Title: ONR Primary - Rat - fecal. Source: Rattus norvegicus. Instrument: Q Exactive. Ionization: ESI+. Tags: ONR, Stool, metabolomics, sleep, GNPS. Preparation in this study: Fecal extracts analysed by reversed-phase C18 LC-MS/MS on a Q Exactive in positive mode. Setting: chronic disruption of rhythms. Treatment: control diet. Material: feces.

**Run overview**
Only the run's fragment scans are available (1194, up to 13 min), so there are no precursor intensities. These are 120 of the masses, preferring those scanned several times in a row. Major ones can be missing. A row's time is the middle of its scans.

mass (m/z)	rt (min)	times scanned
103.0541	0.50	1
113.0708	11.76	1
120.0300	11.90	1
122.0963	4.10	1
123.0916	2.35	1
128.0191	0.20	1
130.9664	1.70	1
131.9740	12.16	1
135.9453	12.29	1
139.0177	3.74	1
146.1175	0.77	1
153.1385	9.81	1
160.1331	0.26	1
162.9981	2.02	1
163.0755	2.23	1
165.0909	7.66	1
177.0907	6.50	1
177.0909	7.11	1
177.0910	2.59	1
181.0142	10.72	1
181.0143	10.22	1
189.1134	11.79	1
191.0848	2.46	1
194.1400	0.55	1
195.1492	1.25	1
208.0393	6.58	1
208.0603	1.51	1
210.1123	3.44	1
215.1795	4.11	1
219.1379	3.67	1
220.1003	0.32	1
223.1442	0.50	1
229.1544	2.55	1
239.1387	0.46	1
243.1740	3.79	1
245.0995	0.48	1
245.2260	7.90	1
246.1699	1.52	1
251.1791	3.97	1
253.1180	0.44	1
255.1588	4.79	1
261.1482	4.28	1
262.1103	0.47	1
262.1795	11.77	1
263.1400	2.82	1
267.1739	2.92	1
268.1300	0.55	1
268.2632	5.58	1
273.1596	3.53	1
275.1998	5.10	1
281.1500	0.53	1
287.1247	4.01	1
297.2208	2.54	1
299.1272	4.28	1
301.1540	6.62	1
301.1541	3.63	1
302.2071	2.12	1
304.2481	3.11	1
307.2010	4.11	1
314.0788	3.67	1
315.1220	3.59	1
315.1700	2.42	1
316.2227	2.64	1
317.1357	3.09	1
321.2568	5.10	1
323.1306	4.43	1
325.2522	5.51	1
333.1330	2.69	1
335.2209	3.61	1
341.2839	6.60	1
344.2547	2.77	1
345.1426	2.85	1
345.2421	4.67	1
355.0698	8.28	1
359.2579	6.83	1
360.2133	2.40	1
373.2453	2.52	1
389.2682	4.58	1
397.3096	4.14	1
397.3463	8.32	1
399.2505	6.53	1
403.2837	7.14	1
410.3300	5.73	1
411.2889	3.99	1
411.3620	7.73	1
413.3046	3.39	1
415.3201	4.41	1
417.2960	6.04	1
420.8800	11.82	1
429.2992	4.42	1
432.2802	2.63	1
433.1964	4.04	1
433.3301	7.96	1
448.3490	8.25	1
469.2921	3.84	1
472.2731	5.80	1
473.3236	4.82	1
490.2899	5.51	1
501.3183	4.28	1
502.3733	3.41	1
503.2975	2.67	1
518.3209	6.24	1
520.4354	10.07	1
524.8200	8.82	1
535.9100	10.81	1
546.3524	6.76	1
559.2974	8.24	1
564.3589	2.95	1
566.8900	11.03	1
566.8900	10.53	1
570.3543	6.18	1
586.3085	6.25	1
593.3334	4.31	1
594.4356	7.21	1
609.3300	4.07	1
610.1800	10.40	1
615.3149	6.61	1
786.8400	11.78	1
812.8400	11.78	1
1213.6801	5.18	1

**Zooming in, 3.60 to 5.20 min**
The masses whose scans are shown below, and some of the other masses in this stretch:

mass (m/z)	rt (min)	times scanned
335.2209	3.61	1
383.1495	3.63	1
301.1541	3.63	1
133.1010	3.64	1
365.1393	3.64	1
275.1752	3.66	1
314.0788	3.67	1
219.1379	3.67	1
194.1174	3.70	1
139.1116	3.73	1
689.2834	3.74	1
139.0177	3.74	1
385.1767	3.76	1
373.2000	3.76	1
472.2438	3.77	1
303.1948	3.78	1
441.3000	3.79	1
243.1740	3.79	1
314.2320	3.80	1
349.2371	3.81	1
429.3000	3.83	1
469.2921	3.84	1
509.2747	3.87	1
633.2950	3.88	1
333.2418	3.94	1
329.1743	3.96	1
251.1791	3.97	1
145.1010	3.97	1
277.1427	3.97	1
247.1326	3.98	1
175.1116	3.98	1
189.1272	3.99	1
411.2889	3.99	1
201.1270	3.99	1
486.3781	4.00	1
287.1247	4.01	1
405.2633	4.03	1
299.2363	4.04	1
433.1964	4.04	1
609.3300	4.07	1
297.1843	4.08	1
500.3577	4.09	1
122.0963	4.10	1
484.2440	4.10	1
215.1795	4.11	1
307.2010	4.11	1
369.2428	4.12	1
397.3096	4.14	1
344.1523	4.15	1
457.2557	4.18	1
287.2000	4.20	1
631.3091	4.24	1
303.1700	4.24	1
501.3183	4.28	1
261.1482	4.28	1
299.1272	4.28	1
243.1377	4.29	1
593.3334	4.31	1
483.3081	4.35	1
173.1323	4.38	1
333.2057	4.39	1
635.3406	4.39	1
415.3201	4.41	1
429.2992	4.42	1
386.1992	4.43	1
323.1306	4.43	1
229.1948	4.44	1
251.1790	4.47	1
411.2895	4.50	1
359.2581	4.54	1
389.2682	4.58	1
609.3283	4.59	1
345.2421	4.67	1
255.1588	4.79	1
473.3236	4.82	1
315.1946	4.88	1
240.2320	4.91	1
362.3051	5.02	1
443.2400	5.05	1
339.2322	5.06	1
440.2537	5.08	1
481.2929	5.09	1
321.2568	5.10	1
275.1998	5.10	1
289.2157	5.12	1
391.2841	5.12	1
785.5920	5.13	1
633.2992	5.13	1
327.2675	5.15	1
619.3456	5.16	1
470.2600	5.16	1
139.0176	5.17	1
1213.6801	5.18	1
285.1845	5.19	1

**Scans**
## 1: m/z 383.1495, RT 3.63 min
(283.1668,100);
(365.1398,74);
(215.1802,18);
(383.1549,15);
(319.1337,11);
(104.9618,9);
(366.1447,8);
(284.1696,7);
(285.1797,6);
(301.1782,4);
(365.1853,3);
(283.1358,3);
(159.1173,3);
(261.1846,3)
Mass differences fit H2O to 365.1398, CH2O2 + H2O to 319.1337. Assigned ions: 365.1398 C17H26NaO5S+, 215.1802 C16H23+. Tentative composition C17H28NaO6S+. Estimated probability 0.64.

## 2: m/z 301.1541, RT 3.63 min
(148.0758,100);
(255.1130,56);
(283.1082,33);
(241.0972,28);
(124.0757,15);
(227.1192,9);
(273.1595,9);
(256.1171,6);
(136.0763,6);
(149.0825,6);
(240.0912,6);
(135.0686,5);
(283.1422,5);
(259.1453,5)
Mass differences fit C2H6O to 255.1130. Composition C17H21N2O3+; not identified further. A better scan would help confirm this. Estimated probability 0.91.

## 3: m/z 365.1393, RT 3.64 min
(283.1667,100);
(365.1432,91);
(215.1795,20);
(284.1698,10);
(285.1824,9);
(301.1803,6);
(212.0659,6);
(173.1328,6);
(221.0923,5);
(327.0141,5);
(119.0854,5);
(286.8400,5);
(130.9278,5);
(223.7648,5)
Low-mass fragments fit 119.0854 C9H11+.

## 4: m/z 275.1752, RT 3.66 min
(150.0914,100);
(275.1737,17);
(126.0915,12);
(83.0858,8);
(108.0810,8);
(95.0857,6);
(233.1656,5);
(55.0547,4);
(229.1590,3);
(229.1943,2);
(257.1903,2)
C16H23N2O2+; most likely C16H22N2O2 as [M+H]+. No structure assigned. Estimated probability 0.72.

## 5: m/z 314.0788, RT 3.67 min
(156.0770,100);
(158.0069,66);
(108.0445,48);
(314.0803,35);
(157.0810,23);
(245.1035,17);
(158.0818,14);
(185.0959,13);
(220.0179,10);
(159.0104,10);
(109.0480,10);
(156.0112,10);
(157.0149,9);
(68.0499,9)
Low-mass fragments fit 158.0818 C7H12NO3+, 156.0770 C6H10N3O2+, 108.0445 C6H6NO+, 68.0499 C4H6N+.

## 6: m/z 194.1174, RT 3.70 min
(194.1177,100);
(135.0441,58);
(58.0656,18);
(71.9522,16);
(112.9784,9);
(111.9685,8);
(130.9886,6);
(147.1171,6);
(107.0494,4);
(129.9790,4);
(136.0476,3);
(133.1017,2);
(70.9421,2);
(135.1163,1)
Mass differences fit C3H9N to 135.0441. C11H16NO2+; most likely C11H16NO2 as [M]+. No structure assigned. Estimated probability 0.80.
Possible structures for C11H16NO2 [M]+ (probability):
- (4-carboxyphenyl)methyl-trimethylazanium, C[N+](C)(C)Cc1ccc(C(=O)O)cc1: 48%
- (3-carboxyphenyl)methyl-trimethylazanium, C[N+](C)(C)Cc1cccc(C(=O)O)c1: 3%
- none of these: 49%

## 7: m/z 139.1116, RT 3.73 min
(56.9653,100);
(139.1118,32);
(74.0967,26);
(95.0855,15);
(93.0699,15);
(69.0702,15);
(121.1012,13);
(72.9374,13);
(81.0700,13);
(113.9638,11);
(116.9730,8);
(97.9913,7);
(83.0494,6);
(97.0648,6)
Mass differences fit H2O to 121.1012, C2H6O to 93.0699. Composition C9H15O+; not identified further. Much of the strong signal is not assigned to this ion.

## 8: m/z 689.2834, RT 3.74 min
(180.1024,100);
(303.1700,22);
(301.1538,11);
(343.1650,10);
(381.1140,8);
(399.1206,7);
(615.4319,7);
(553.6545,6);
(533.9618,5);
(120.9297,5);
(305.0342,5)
Ranked ion formulas (unconfirmed): C39H42N2NaO8+, score 0.22.

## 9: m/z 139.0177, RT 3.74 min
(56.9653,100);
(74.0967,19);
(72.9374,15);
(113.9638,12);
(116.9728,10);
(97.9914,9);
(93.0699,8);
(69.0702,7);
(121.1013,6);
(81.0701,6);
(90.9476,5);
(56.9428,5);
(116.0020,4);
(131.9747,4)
Reads as inorganic or metal-containing ion. Estimated probability 0.80.

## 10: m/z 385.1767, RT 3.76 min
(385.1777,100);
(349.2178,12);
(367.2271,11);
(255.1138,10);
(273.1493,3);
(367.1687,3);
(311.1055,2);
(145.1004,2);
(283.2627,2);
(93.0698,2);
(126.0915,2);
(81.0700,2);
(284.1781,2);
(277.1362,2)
Low-mass fragments fit 126.0915 C7H12NO+, 93.0698 C7H9+, 81.0700 C6H9+.

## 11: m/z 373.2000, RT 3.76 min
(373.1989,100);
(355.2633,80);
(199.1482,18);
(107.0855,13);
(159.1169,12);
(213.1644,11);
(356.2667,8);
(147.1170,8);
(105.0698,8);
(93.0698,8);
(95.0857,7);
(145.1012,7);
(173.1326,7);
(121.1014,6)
Fragment formulas: 213.1644 C16H21+, 199.1482 C15H19+, 159.1169 C12H15+, 107.0855 C8H11+. C20H30NaO5+; most likely C20H30O5 as [M+Na]+. No structure assigned.

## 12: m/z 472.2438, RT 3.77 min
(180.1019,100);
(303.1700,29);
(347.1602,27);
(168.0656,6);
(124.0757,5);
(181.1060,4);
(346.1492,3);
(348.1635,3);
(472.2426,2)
Composition C25H34N3O6+; not identified further. A better scan would help confirm this. Estimated probability 0.91.

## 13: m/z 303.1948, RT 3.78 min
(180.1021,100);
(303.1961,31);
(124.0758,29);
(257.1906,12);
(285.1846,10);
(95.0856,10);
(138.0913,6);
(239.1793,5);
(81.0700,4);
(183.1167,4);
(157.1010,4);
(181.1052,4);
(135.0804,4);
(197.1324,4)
Mass differences fit H2O to 285.1846, CH2O2 to 257.1906. Tentative composition C19H27O3+. A better scan would help confirm this. Much of the strong signal is not assigned to this ion.

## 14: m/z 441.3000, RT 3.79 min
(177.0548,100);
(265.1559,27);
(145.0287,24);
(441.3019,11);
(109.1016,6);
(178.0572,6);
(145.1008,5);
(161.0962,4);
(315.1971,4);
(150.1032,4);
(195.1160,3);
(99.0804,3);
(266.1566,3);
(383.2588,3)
Tentative composition C28H41O4+. The call may need more than this one scan. Estimated probability 0.53.

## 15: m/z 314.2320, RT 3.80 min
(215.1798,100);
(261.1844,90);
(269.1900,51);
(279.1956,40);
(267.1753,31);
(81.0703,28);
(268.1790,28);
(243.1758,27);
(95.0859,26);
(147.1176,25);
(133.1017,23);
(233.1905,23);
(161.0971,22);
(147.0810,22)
Mass differences fit H2O + NH3 to 279.1956. Assigned ions: 279.1956 C17H27O3+, 261.1844 C17H25O2+, 215.1798 C16H23+. C17H32NO4+; most likely C17H28O4 as [M+NH4]+. No structure assigned. Estimated probability 0.88.

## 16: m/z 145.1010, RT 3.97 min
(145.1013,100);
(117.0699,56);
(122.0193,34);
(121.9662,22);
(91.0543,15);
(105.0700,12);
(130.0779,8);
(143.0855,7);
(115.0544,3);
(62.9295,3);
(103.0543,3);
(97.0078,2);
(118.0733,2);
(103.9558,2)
Assigned ions: 117.0699 C9H9+, 115.0544 C9H7+, 105.0700 C8H9+, 91.0543 C7H7+. Composition C11H13+; not identified further. Estimated probability 1.00.
Possible structures for C11H14O [M+H-H2O]+ (probability):
- 4-methyl-1,2,3,4-tetrahydronaphthalen-1-ol, CC1CCC(O)c2ccccc21: 4%
- 1-methyl-3,4-dihydro-2H-naphthalen-1-ol, CC1(O)CCCc2ccccc21: 4%
- 2,2-dimethyl-1,3-dihydroinden-1-ol, CC1(C)Cc2ccccc2C1O: 3%
- none of these: 89%

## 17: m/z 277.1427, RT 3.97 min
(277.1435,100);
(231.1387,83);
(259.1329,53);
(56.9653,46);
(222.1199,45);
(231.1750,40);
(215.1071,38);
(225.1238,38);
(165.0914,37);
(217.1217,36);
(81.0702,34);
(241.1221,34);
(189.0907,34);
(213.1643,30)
Composition C16H21O4+; not identified further. Estimated probability 0.98.
Possible structures (probability):
- Tocopheronic acid, CC1=C(C)C(=O)C(CCC(C)(O)CCC(=O)O)=C(C)C1=O as [M+H-H2O]+: 20%
- CC(=CCC1=C(C)C(=O)C(C)=C(C)C1=O)CCC(=O)O as [M+H]+: 10%
- CC1=C(C)C(=O)C(CCC2(C)CCC(=O)O2)=C(C)C1=O as [M+H]+: 6%
- none of these: 64%

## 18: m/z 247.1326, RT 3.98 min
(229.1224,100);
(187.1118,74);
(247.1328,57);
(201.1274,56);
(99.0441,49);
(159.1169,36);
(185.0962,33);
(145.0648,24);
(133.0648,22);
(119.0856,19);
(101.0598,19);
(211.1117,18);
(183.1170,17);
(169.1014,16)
Composition C15H19O3+; not identified further. Estimated probability 1.00.

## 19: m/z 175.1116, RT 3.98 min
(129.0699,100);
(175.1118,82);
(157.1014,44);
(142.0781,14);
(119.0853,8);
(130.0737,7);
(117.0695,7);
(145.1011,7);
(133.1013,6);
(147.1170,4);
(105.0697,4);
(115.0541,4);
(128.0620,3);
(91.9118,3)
Assigned product ions: 157.1014 C12H13+, 129.0699 C10H9+, 119.0853 C9H11+, 117.0695 C9H9+. Composition C12H15O+; not identified further. Estimated probability 1.00.

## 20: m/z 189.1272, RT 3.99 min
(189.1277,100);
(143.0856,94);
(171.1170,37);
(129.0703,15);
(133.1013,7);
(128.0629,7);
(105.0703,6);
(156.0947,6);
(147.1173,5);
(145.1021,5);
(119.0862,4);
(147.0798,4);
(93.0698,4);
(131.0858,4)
Composition C13H17O+; not identified further. Estimated probability 1.00.

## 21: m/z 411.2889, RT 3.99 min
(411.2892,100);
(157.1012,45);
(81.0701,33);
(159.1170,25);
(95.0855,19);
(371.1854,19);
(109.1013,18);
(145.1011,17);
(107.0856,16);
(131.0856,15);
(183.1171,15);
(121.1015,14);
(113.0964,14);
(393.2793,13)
C27H39O3+; most likely C27H42O5 as [M+H-2H2O]+. No structure assigned. Estimated probability 0.80.

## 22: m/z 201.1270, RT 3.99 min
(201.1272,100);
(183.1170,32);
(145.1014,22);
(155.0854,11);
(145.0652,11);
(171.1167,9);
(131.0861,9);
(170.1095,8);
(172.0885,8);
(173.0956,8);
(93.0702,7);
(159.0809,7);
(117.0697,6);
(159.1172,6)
Composition C14H17O+; not identified further. Estimated probability 1.00.

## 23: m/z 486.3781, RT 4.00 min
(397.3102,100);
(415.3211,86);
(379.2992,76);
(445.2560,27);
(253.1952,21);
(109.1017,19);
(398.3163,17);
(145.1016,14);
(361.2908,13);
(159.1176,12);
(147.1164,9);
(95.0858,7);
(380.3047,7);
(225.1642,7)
C27H52NO6+; most likely C27H48O6 as [M+NH4]+. No structure assigned. Estimated probability 0.98. Class: Steroids and steroid derivatives.

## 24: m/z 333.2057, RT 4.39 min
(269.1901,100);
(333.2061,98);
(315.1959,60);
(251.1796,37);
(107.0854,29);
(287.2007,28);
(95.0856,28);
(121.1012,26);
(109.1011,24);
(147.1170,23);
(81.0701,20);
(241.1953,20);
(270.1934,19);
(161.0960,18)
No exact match. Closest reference: 12,15-dihydroxy-7-methyl-8-oxabicyclo[11.3.0]hexadeca-2,10-dien-9-one, CC1CCCC=CC2CC(O)CC2C(O)C=CC(=O)O1 ([M+H-H2O]+ 263.1642), shifted by +70.0419 (+C4H6O). That gives C20H29O4+. Treat the relationship as a lead only.

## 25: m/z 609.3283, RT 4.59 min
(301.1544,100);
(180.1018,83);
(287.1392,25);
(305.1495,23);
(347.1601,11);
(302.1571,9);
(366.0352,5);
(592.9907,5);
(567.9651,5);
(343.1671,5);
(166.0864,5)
Peaks explained: 305.1495 C16H21N2O4+, 301.1544 C17H21N2O3+, 287.1392 C16H19N2O3+, 180.1018 C10H14NO2+. C33H45N4O7+; most likely C33H44N4O7 as [M+H]+. No structure assigned. Estimated probability 0.97.
Possible structures for C33H44N4O7 [M+H]+ (probability):
- C=CC1=C(C)C(Cc2[nH]c(Cc3[nH]c(CC4NC(=O)C(C)C4CCO)c(C)c3CCC(=O)O)c(CCC(=O)O)c2C)NC1=O: 12%
- none of these: 88%

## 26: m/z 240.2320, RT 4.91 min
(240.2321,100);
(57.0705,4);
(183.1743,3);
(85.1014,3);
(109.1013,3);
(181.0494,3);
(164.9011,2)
Composition C15H30NO+; not identified further. Estimated probability 0.95.

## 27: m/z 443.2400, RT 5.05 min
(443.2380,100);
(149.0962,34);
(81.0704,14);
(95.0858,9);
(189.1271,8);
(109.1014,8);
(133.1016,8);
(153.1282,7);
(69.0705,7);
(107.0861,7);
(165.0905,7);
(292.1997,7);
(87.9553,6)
C24H36NaO6+; most likely C24H36O6 as [M+Na]+. No structure assigned. A better scan would help confirm this. Estimated probability 0.79.

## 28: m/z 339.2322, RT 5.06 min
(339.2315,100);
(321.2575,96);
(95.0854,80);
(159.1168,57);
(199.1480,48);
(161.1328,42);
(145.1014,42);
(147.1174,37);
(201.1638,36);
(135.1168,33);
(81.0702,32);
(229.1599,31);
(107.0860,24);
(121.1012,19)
Low-mass fragments fit 161.1328 C12H17+, 159.1168 C12H15+, 147.1174 C11H15+, 145.1014 C11H13+, 95.0854 C7H11+.

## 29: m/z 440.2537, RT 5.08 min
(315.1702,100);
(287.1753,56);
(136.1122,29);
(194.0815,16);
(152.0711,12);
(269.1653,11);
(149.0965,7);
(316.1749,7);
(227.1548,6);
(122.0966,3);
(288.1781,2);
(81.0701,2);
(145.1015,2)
Ranked ion formulas (unconfirmed): C25H34N3O4+, score 0.70. Top candidate: [M+H]+ of C25H33N3O4. Under C25H34N3O4+: fragment formulas: 315.1702 C18H23N2O3+, 287.1753 C17H23N2O2+, 269.1653 C17H21N2O+, 194.0815 C10H12NO3+, 152.0711 C8H10NO2+, 136.1122 C9H14N+.

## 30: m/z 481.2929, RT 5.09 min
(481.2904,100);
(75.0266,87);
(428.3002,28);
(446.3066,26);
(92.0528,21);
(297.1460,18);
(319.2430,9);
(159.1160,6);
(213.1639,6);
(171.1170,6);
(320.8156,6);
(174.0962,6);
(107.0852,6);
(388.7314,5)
Low-mass fragments fit 171.1170 C13H15+, 107.0852 C8H11+.

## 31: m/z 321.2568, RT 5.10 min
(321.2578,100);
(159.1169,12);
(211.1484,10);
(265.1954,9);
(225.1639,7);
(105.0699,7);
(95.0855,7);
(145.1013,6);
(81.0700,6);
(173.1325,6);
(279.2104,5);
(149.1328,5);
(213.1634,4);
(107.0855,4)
Mass differences fit C3H6 to 279.2104, C4H8 to 265.1954. Tentative composition C24H33+. A better scan would help confirm this. Estimated probability 0.85.
Possible structures for C24H36O2 [M+H-2H2O]+ (probability):
- CC12CCC(O)CC1=CC(O)C1C2CCC2(C)C(C3=CCCC3)CCC12: 26%
- CC#CC(C)(O)C1CCC2C3CC=C4CC(O)CCC4(C)C3CCC21C: 5%
- CC12CCC(C3=CCCC3)CC1=CC(O)C1C2CCC2(C)C(O)CCC12: 5%
- C=CCC1(O)CC2C3CC=C4CC(O)CCC4(C)C3CCC2(C)C1=CC: 3%
- none of these: 61%

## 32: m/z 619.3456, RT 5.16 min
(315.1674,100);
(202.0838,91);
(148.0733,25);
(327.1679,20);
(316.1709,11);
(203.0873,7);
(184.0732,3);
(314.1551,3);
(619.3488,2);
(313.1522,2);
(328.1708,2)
[M+Na]+ of C33H48N4O6, probably Stercobilinogen, CCC1C(=O)NC(Cc2[nH]c(Cc3[nH]c(CC4NC(=O)C(C)C4CC)c(C)c3CCC(=O)O)c(CCC(=O)O)c2C)C1C. Estimated probability 0.77.
Possible structures for C33H48N4O6 [M+Na]+ (probability):
- Stercobilinogen, CCC1C(=O)NC(Cc2[nH]c(Cc3[nH]c(CC4NC(=O)C(C)C4CC)c(C)c3CCC(=O)O)c(CCC(=O)O)c2C)C1C: 77%
- none of these: 23%

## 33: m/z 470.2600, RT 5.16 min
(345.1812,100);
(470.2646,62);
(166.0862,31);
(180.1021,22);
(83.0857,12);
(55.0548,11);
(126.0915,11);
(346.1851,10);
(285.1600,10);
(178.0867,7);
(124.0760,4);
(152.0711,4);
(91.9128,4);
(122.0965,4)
Low-mass fragments fit 126.0915 C7H12NO+, 83.0857 C6H11+, 55.0548 C4H7+.

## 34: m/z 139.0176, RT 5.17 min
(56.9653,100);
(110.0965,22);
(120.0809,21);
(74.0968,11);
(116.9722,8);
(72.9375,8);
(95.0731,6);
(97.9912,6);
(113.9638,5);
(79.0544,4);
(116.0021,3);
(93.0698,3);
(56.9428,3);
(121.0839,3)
Reads as inorganic or metal-containing ion. Estimated probability 0.80.

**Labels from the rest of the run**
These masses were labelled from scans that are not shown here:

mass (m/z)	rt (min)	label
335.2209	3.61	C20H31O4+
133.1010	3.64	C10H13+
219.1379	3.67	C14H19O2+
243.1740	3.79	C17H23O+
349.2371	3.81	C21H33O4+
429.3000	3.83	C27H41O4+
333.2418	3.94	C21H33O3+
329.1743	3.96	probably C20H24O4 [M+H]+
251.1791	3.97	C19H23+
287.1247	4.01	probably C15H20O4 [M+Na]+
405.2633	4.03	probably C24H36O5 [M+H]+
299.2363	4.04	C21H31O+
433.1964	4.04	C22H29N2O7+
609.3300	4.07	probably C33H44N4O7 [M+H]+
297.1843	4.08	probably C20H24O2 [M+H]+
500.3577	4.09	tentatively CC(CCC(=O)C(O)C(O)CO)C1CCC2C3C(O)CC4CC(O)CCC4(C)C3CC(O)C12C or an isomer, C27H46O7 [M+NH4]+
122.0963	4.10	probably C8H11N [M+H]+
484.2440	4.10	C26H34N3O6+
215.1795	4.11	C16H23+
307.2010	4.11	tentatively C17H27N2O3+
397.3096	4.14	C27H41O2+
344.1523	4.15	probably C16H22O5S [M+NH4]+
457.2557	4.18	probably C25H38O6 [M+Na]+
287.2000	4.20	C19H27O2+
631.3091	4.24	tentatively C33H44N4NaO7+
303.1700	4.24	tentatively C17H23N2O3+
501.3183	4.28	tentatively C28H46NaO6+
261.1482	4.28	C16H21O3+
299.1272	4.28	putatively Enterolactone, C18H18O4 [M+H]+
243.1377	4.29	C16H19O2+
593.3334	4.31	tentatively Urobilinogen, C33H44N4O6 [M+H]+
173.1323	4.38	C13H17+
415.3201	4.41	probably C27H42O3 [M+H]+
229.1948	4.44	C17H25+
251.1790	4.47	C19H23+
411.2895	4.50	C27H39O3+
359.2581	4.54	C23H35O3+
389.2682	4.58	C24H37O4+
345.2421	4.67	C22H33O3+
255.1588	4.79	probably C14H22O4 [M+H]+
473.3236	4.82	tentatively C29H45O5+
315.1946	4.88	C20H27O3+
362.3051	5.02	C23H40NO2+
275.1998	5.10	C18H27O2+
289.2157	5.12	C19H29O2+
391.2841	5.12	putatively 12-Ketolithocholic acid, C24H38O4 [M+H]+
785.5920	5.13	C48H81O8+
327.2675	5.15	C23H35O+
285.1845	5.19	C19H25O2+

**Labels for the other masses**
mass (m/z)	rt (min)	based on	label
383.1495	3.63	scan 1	tentatively C17H28NaO6S+
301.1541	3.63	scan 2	probably C17H21N2O3+
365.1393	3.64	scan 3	unknown
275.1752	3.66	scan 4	probably C16H22N2O2 [M+H]+
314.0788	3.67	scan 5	unknown
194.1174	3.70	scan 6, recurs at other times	probably C11H16NO2 [M]+ (perhaps background, or a peak's tail)
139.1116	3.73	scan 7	probably C9H15O+ (the spectrum may be mixed)
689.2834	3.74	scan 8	unknown
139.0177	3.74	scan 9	probably an inorganic or metal-containing ion
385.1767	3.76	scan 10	unknown
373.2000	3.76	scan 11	probably C20H30O5 [M+Na]+
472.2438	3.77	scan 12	probably C25H34N3O6+
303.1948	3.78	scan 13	tentatively C19H27O3+ (the spectrum may be mixed)
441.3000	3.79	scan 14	tentatively C28H41O4+
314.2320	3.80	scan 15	probably C17H28O4 [M+NH4]+
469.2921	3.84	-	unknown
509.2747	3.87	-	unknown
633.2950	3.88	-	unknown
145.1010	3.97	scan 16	C11H13+
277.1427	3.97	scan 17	C16H21O4+
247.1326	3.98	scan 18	C15H19O3+
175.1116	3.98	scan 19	C12H15O+
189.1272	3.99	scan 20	C13H17O+
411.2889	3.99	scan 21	probably C27H42O5 [M+H-2H2O]+
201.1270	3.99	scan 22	C14H17O+
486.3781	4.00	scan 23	probably C27H48O6 [M+NH4]+
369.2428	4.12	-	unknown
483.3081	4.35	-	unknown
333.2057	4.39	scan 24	C20H29O4+
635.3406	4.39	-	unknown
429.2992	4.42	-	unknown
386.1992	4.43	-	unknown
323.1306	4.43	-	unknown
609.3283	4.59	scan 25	probably C33H44N4O7 [M+H]+
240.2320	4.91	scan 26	C15H30NO+
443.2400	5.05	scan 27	probably C24H36O6 [M+Na]+
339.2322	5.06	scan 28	unknown
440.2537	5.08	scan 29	unknown
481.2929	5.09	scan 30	unknown
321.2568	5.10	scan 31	tentatively C24H33+
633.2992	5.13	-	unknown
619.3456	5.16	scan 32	likely Stercobilinogen, C33H48N4O6 [M+Na]+
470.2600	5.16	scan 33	unknown
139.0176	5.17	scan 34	probably an inorganic or metal-containing ion
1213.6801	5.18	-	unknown